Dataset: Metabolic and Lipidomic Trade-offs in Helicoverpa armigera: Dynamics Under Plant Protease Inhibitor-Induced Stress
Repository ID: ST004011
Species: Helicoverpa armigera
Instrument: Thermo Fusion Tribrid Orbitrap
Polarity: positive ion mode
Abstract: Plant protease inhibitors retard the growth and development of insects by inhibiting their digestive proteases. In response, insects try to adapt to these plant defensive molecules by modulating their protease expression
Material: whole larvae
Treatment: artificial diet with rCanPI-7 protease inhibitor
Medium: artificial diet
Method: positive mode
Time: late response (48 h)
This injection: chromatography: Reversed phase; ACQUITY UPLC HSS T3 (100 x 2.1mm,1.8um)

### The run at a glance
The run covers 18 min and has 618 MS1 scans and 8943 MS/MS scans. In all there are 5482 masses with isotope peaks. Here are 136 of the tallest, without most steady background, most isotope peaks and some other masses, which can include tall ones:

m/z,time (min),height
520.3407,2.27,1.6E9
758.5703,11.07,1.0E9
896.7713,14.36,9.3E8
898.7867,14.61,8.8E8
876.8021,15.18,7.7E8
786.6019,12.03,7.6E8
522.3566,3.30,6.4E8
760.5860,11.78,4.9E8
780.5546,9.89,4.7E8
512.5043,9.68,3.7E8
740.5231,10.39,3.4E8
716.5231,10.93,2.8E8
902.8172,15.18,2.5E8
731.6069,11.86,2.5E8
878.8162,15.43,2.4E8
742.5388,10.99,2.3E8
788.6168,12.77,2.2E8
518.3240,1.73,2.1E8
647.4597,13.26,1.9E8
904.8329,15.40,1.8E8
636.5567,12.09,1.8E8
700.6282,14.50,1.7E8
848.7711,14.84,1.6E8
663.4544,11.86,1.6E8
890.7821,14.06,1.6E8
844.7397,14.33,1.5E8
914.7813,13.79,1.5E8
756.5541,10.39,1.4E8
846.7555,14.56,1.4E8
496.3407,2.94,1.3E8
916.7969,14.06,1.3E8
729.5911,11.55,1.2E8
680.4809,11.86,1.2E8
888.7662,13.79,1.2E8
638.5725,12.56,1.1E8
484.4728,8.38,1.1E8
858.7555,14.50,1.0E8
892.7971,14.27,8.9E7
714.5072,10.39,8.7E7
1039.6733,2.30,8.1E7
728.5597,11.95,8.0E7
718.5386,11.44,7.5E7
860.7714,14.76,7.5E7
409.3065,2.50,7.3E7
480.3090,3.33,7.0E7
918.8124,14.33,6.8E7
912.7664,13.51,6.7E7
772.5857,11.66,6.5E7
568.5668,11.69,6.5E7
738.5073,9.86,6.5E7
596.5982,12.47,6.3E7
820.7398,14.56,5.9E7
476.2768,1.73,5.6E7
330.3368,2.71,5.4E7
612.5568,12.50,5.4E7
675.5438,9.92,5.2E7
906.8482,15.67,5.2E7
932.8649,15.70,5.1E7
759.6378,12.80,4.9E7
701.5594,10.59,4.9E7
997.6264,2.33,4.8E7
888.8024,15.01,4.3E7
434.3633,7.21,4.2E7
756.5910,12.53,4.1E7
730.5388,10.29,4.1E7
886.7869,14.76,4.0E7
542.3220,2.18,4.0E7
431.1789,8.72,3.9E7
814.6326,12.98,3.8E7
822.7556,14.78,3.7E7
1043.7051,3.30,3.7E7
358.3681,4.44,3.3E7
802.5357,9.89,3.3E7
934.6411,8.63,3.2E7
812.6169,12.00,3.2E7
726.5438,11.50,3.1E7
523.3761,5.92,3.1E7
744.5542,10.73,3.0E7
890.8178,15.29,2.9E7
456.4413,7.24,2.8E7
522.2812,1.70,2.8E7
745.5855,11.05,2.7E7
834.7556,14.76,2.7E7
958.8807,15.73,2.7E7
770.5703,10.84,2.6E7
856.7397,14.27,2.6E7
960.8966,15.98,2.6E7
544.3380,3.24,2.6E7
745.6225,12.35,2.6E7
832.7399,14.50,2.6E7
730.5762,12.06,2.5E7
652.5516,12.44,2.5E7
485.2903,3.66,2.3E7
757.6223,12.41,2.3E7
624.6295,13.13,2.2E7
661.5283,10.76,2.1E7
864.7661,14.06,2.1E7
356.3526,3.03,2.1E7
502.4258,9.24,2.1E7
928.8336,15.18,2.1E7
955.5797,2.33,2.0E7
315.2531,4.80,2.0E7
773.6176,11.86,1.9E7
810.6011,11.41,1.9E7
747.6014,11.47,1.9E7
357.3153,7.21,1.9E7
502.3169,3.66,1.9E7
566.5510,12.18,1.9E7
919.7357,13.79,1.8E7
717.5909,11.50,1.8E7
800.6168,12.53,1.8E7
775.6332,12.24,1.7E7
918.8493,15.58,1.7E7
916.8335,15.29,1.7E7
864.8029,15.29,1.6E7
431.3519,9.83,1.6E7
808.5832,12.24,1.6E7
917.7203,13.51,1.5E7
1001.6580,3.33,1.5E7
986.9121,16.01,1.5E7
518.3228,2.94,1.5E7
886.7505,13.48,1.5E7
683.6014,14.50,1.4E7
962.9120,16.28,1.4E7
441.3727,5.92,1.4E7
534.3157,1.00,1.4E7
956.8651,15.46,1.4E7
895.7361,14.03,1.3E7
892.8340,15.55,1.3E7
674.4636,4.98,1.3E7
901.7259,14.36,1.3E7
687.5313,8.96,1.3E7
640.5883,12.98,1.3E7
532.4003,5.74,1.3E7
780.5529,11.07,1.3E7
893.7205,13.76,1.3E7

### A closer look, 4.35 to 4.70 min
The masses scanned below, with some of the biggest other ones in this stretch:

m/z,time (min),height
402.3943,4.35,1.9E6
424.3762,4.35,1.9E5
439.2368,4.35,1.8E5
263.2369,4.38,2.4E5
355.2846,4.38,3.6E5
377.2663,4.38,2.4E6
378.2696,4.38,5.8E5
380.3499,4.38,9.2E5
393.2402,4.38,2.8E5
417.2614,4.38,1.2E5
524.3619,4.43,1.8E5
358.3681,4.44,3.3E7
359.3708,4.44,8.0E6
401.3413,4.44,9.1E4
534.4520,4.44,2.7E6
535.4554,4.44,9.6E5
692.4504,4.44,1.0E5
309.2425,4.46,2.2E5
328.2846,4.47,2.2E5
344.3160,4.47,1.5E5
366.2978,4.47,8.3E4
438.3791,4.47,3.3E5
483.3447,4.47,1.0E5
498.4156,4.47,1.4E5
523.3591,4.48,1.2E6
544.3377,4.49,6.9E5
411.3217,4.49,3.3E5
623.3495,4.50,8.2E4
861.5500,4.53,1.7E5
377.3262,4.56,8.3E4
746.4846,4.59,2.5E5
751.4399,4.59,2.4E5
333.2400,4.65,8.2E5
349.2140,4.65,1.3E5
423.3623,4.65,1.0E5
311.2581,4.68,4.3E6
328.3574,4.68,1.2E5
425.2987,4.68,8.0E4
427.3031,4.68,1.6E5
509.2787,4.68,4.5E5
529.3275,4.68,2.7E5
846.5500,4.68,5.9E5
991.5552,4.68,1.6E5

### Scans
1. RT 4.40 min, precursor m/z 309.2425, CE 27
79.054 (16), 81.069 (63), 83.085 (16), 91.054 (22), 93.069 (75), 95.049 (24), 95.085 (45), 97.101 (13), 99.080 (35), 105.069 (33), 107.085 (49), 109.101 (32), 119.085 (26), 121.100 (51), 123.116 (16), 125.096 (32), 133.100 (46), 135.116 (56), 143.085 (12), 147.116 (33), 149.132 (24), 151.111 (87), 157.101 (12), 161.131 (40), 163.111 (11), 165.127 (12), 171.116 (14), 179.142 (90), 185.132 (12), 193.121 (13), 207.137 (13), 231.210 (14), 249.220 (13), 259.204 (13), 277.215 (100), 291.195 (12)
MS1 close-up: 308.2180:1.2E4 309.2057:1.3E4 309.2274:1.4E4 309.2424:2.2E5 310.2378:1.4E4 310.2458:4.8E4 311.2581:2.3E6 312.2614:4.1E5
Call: Probably FA 18:3;O methyl ester, C19H32O3, as [M+H]+. (p = 0.74).
Assigned peaks:
- 79.054 C6H7+
- 81.069 C6H9+
- 83.085 C6H11+
- 91.054 C7H7+
- 93.069 C7H9+
- 95.049 C6H7O+
- 95.085 C7H11+
- 97.101 C7H13+
- 99.080 C6H11O+
- 105.069 C8H9+
- 107.085 C8H11+
- 109.101 C8H13+
- 119.085 C9H11+
- 121.100 C9H13+
- 123.116 C9H15+
- 125.096 C8H13O+
- 133.100 C10H13+
- 135.116 C10H15+
- 143.085 C11H11+
- 147.116 C11H15+
- 149.132 C11H17+
- 151.111 C10H15O+
- 157.101 C12H13+
- 161.131 C12H17+
- 163.111 C11H15O+
- 165.127 C11H17O+
- 179.142 C12H19O+
- 193.121 C12H17O2+
- 207.137 C13H19O2+
- 231.210 C17H27+ loss of C2H6O3
- 249.220 C17H29O+ loss of C2H4O2
- 259.204 C18H27O+
- 277.215 C18H29O2+ loss of CH4O

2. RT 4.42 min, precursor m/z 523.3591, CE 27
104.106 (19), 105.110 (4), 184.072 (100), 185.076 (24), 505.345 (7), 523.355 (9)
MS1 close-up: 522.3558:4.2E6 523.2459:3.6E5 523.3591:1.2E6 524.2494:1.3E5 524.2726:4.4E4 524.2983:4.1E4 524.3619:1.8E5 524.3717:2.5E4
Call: The ion is C26H53NO7P+. (p = 0.98) Class: Glycerophospholipids. What was isolated is the M+1 isotope of that ion.

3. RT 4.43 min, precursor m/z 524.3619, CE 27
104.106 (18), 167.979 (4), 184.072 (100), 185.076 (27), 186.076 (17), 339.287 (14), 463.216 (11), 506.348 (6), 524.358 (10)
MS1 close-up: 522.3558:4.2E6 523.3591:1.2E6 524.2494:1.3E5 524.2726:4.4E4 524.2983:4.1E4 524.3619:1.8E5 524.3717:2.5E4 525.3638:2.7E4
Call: The ion is C26H53NO7P+. (p = 0.96) Class: Glycerophospholipids. What was isolated is the M+2 isotope of that ion. The spectrum may be mixed.

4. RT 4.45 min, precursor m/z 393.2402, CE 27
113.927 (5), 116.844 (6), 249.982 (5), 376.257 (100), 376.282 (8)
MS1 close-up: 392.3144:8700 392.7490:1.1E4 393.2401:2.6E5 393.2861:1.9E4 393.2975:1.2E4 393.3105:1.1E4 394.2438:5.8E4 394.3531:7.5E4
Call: The ion is C21H38KO4+. Another ion of the same compound would help confirm this. Some main peaks are unassigned, so the spectrum may be mixed.

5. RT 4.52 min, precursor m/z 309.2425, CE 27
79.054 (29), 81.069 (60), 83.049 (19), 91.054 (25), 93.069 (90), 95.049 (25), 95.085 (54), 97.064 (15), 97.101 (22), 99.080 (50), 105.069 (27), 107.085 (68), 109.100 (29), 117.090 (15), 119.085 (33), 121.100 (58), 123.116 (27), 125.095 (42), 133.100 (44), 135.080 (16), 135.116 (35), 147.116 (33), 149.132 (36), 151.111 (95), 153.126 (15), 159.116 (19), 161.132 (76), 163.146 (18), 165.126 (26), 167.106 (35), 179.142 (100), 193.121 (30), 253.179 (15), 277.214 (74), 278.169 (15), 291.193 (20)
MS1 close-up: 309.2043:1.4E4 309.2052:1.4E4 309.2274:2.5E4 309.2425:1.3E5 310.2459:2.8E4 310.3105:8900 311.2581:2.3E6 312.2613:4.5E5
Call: Probably FA 18:3;O methyl ester, C19H32O3, as [M+H]+. (p = 0.73).
Assigned peaks:
- 79.054 C6H7+
- 81.069 C6H9+
- 83.049 C5H7O+
- 91.054 C7H7+
- 93.069 C7H9+
- 95.049 C6H7O+
- 95.085 C7H11+
- 97.064 C6H9O+
- 97.101 C7H13+
- 99.080 C6H11O+
- 105.069 C8H9+
- 107.085 C8H11+
- 109.100 C8H13+
- 117.090 C6H13O2+
- 119.085 C9H11+
- 121.100 C9H13+
- 123.116 C9H15+
- 125.095 C8H13O+
- 133.100 C10H13+
- 135.080 C9H11O+
- 135.116 C10H15+
- 147.116 C11H15+
- 149.132 C11H17+
- 151.111 C10H15O+
- 153.126 C10H17O+
- 159.116 C12H15+
- 161.132 C12H17+
- 163.146 C12H19+
- 165.126 C11H17O+
- 167.106 C10H15O2+
- 179.142 C12H19O+
- 193.121 C12H17O2+
- 277.214 C18H29O2+ loss of CH4O

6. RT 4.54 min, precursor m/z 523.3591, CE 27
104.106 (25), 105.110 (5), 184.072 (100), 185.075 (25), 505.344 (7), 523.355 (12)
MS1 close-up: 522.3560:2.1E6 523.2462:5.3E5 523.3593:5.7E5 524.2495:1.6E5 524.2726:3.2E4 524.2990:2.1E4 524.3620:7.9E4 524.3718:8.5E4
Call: The ion is C26H53NO7P+. (p = 0.98) Class: Glycerophospholipids. What was isolated is the M+1 isotope of that ion.

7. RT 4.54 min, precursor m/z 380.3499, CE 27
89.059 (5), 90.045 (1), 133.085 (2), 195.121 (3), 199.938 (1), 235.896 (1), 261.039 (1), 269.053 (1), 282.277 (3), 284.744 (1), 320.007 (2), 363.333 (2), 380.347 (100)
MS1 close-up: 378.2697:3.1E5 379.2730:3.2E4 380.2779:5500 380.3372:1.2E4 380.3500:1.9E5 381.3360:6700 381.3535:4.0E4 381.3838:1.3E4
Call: The ion is C22H47NNaO2+. Another ion of the same compound would help confirm this.

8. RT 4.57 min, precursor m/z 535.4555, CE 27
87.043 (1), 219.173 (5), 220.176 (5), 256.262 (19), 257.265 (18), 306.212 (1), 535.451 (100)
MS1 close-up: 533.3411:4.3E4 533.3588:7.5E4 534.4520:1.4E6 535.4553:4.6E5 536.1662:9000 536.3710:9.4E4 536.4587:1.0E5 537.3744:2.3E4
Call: Tentative composition C33H60NO4+. (p = 0.85) Class: Fatty Acyls. What was isolated is the M+1 isotope of that ion.

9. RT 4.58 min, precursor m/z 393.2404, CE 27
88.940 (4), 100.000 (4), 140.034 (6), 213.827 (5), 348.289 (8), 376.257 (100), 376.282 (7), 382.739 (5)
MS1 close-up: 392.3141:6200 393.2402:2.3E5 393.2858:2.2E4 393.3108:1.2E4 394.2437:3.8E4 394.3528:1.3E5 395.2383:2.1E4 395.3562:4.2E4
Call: The ion is C21H38KO4+. Another ion of the same compound would help confirm this. Some main peaks are unassigned, so the spectrum may be mixed.

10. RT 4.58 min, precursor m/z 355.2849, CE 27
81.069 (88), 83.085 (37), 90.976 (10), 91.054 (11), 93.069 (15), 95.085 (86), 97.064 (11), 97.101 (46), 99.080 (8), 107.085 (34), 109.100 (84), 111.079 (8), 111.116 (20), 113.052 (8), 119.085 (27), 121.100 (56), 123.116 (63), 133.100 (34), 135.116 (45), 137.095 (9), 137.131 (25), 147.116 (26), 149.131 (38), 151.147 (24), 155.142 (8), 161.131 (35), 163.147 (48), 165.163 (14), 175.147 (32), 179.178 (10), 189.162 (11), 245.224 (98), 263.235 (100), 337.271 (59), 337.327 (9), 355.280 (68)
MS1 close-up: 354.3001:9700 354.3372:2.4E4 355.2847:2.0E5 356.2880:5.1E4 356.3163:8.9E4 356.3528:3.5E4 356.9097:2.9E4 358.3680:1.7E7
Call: Elutes with scan 4, and together they fit one molecule, C21H38O4, as [M+K]+ there and [M+H]+ here. MG 18:2, C21H38O4, [M+H]+ (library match). Compound class: monoacylglycerol.
Assigned peaks:
- 81.069 C6H9+
- 83.085 C6H11+
- 91.054 C7H7+
- 93.069 C7H9+
- 95.085 C7H11+
- 97.064 C6H9O+
- 97.101 C7H13+
- 99.080 C6H11O+
- 107.085 C8H11+
- 109.100 C8H13+
- 111.079 C7H11O+
- 111.116 C8H15+
- 119.085 C9H11+
- 121.100 C9H13+
- 123.116 C9H15+
- 133.100 C10H13+
- 135.116 C10H15+
- 137.131 C10H17+
- 147.116 C11H15+
- 149.131 C11H17+
- 151.147 C11H19+
- 155.142 C10H19O+
- 161.131 C12H17+
- 163.147 C12H19+
- 165.163 C12H21+
- 175.147 C13H19+
- 179.178 C13H23+
- 189.162 C14H21+
- 245.224 C18H29+
- 263.235 C18H31O+ loss of C3H8O3
- 337.271 C21H37O3+ loss of H2O
- 355.280 C21H39O4+ (precursor)

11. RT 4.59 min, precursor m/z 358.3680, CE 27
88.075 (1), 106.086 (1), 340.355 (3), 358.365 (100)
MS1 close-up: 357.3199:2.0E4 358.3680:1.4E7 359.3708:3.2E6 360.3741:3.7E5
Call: The ion is C22H48NO2+. (p = 1.00).
Assigned peaks:
- 340.355 C22H46NO+ loss of H2O
- 358.365 C22H48NO2+ (precursor)

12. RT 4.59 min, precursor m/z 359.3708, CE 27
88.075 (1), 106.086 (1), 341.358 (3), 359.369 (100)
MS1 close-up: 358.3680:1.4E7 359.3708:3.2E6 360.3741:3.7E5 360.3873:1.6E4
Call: Tentative composition C22H48NO2+. What was isolated is the M+1 isotope of that ion.

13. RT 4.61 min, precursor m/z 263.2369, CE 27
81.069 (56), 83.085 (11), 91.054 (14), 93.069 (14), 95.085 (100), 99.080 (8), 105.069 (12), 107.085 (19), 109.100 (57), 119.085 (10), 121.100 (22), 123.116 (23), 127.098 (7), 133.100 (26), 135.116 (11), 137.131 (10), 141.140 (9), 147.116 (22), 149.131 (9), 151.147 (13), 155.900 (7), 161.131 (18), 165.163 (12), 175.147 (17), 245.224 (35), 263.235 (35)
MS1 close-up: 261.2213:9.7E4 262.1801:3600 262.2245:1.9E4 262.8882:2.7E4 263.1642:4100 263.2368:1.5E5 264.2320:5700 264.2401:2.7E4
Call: The ion is C18H31O+. (p = 1.00). Class: Fatty Acyls.
Assigned peaks:
- 81.069 C6H9+
- 83.085 C6H11+
- 91.054 C7H7+
- 93.069 C7H9+
- 95.085 C7H11+
- 99.080 C6H11O+
- 105.069 C8H9+
- 107.085 C8H11+
- 109.100 C8H13+
- 119.085 C9H11+
- 121.100 C9H13+
- 123.116 C9H15+
- 133.100 C10H13+
- 135.116 C10H15+
- 137.131 C10H17+
- 147.116 C11H15+
- 149.131 C11H17+
- 151.147 C11H19+
- 161.131 C12H17+
- 165.163 C12H21+ loss of C6H10O
- 175.147 C13H19+ loss of C5H12O
- 245.224 C18H29+ loss of H2O
- 263.235 C18H31O+ (precursor)

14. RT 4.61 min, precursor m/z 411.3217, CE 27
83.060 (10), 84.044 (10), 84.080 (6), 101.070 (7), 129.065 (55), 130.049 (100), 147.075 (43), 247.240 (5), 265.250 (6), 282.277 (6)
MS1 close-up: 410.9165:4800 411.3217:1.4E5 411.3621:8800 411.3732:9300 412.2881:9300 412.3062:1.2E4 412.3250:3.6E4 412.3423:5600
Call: Ion C23H43N2O4+, likely [M+H]+ of C23H42N2O4; structure open. (p = 0.96). Class: Carboxylic acids and derivatives.
Assigned peaks:
- 83.060 C4H7N2+
- 84.044 C4H6NO+
- 84.080 C5H10N+
- 101.070 C4H9N2O+
- 129.065 C5H9N2O2+
- 130.049 C5H8NO3+
- 147.075 C5H11N2O3+
- 247.240 C18H31+
- 265.250 C18H33O+
- 282.277 C18H36NO+

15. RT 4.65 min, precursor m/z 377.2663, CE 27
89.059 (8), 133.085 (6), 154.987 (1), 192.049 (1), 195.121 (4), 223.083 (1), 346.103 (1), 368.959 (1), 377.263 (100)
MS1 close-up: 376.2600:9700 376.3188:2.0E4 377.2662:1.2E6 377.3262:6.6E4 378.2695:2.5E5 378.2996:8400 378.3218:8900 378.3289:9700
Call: Appears at about the same time as scan 10, and together they fit one molecule, C21H38O4, as [M+H]+ there and [M+Na]+ here. Probably MG 18:2, C21H38O4, as [M+Na]+. Another ion of the same compound would help confirm this. (p = 0.88)

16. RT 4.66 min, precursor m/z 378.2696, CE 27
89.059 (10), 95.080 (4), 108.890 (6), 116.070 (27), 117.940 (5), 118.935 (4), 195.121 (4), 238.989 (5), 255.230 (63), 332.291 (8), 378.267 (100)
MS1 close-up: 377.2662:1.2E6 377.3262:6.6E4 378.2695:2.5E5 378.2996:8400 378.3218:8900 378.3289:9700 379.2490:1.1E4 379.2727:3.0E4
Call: Low-mass fragments fit 116.070 C5H10NO2+, 89.059 C4H9O2+. Often a marker: 89.059 (polyethylene glycol unit); isomers are possible.

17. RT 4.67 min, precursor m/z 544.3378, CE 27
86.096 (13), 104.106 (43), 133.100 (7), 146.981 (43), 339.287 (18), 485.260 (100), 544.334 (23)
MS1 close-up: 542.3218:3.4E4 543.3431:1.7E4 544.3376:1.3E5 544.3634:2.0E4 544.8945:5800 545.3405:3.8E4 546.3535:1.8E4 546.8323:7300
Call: Lipid LPC 18:1 (C26H52NO7P, [M+Na]+), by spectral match. Class: lysophosphatidylcholine.
Assigned peaks:
- 86.096 C5H12N+
- 104.106 C5H14NO+
- 146.981 C2H5NaO4P+
- 339.287 C21H39O3+
- 485.260 C23H43NaO7P+ loss of C3H9N
- 544.334 C26H52NNaO7P+ (precursor)

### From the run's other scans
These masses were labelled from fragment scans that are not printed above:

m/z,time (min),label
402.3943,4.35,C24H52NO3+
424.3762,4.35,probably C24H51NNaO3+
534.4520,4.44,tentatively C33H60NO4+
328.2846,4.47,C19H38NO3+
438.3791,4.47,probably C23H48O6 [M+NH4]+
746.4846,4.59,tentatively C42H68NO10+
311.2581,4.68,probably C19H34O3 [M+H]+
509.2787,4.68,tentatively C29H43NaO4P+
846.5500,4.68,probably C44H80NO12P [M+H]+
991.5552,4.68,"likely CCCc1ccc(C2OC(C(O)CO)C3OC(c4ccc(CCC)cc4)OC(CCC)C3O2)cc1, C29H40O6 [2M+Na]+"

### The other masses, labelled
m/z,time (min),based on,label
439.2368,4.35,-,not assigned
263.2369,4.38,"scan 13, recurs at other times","C18H31O+ (perhaps background, or a peak's tail)"
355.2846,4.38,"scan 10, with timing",probably [M+H]+ of the molecule that gives 377.2663 (likely MG 18:2)
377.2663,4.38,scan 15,"likely MG 18:2, C21H38O4 [M+Na]+"
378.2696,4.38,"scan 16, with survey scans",probably an isotope peak of 377.2663
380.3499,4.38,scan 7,probably C22H47NNaO2+
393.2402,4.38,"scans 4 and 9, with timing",probably [M+K]+ of the molecule that gives 377.2663 (likely MG 18:2)
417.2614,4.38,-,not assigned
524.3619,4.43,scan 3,perhaps an isotope peak of C26H53NO7P+
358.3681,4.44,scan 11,C22H48NO2+
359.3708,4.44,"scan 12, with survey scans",probably an isotope peak of 358.3681
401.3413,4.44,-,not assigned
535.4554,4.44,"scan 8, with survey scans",probably an isotope peak of 534.4520
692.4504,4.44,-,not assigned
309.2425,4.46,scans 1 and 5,"likely FA 18:3;O methyl ester, C19H32O3 [M+H]+"
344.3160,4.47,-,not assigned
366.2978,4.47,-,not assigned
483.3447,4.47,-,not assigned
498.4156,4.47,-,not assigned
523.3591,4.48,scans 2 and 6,perhaps an isotope peak of C26H53NO7P+
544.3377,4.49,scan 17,"putatively LPC 18:1, C26H52NO7P [M+Na]+"
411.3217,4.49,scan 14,probably C23H42N2O4 [M+H]+
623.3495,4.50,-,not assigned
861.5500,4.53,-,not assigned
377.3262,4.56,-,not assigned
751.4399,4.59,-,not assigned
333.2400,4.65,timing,probably [M+Na]+ of the molecule that gives 311.2581 (C19H34O3)
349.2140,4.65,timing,probably [M+K]+ of the molecule that gives 311.2581 (C19H34O3)
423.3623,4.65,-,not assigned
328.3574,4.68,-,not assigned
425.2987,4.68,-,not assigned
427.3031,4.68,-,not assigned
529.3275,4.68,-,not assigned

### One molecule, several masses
- At 4.38 min, 3 masses probably come from one molecule, likely MG 18:2 (C21H38O4): 377.2663 [M+Na]+, 355.2846 [M+H]+ and 393.2402 [M+K]+.
- At 4.68 min, 3 masses probably come from one molecule, C19H34O3: 311.2581 [M+H]+, 333.2400 [M+Na]+ and 349.2140 [M+K]+.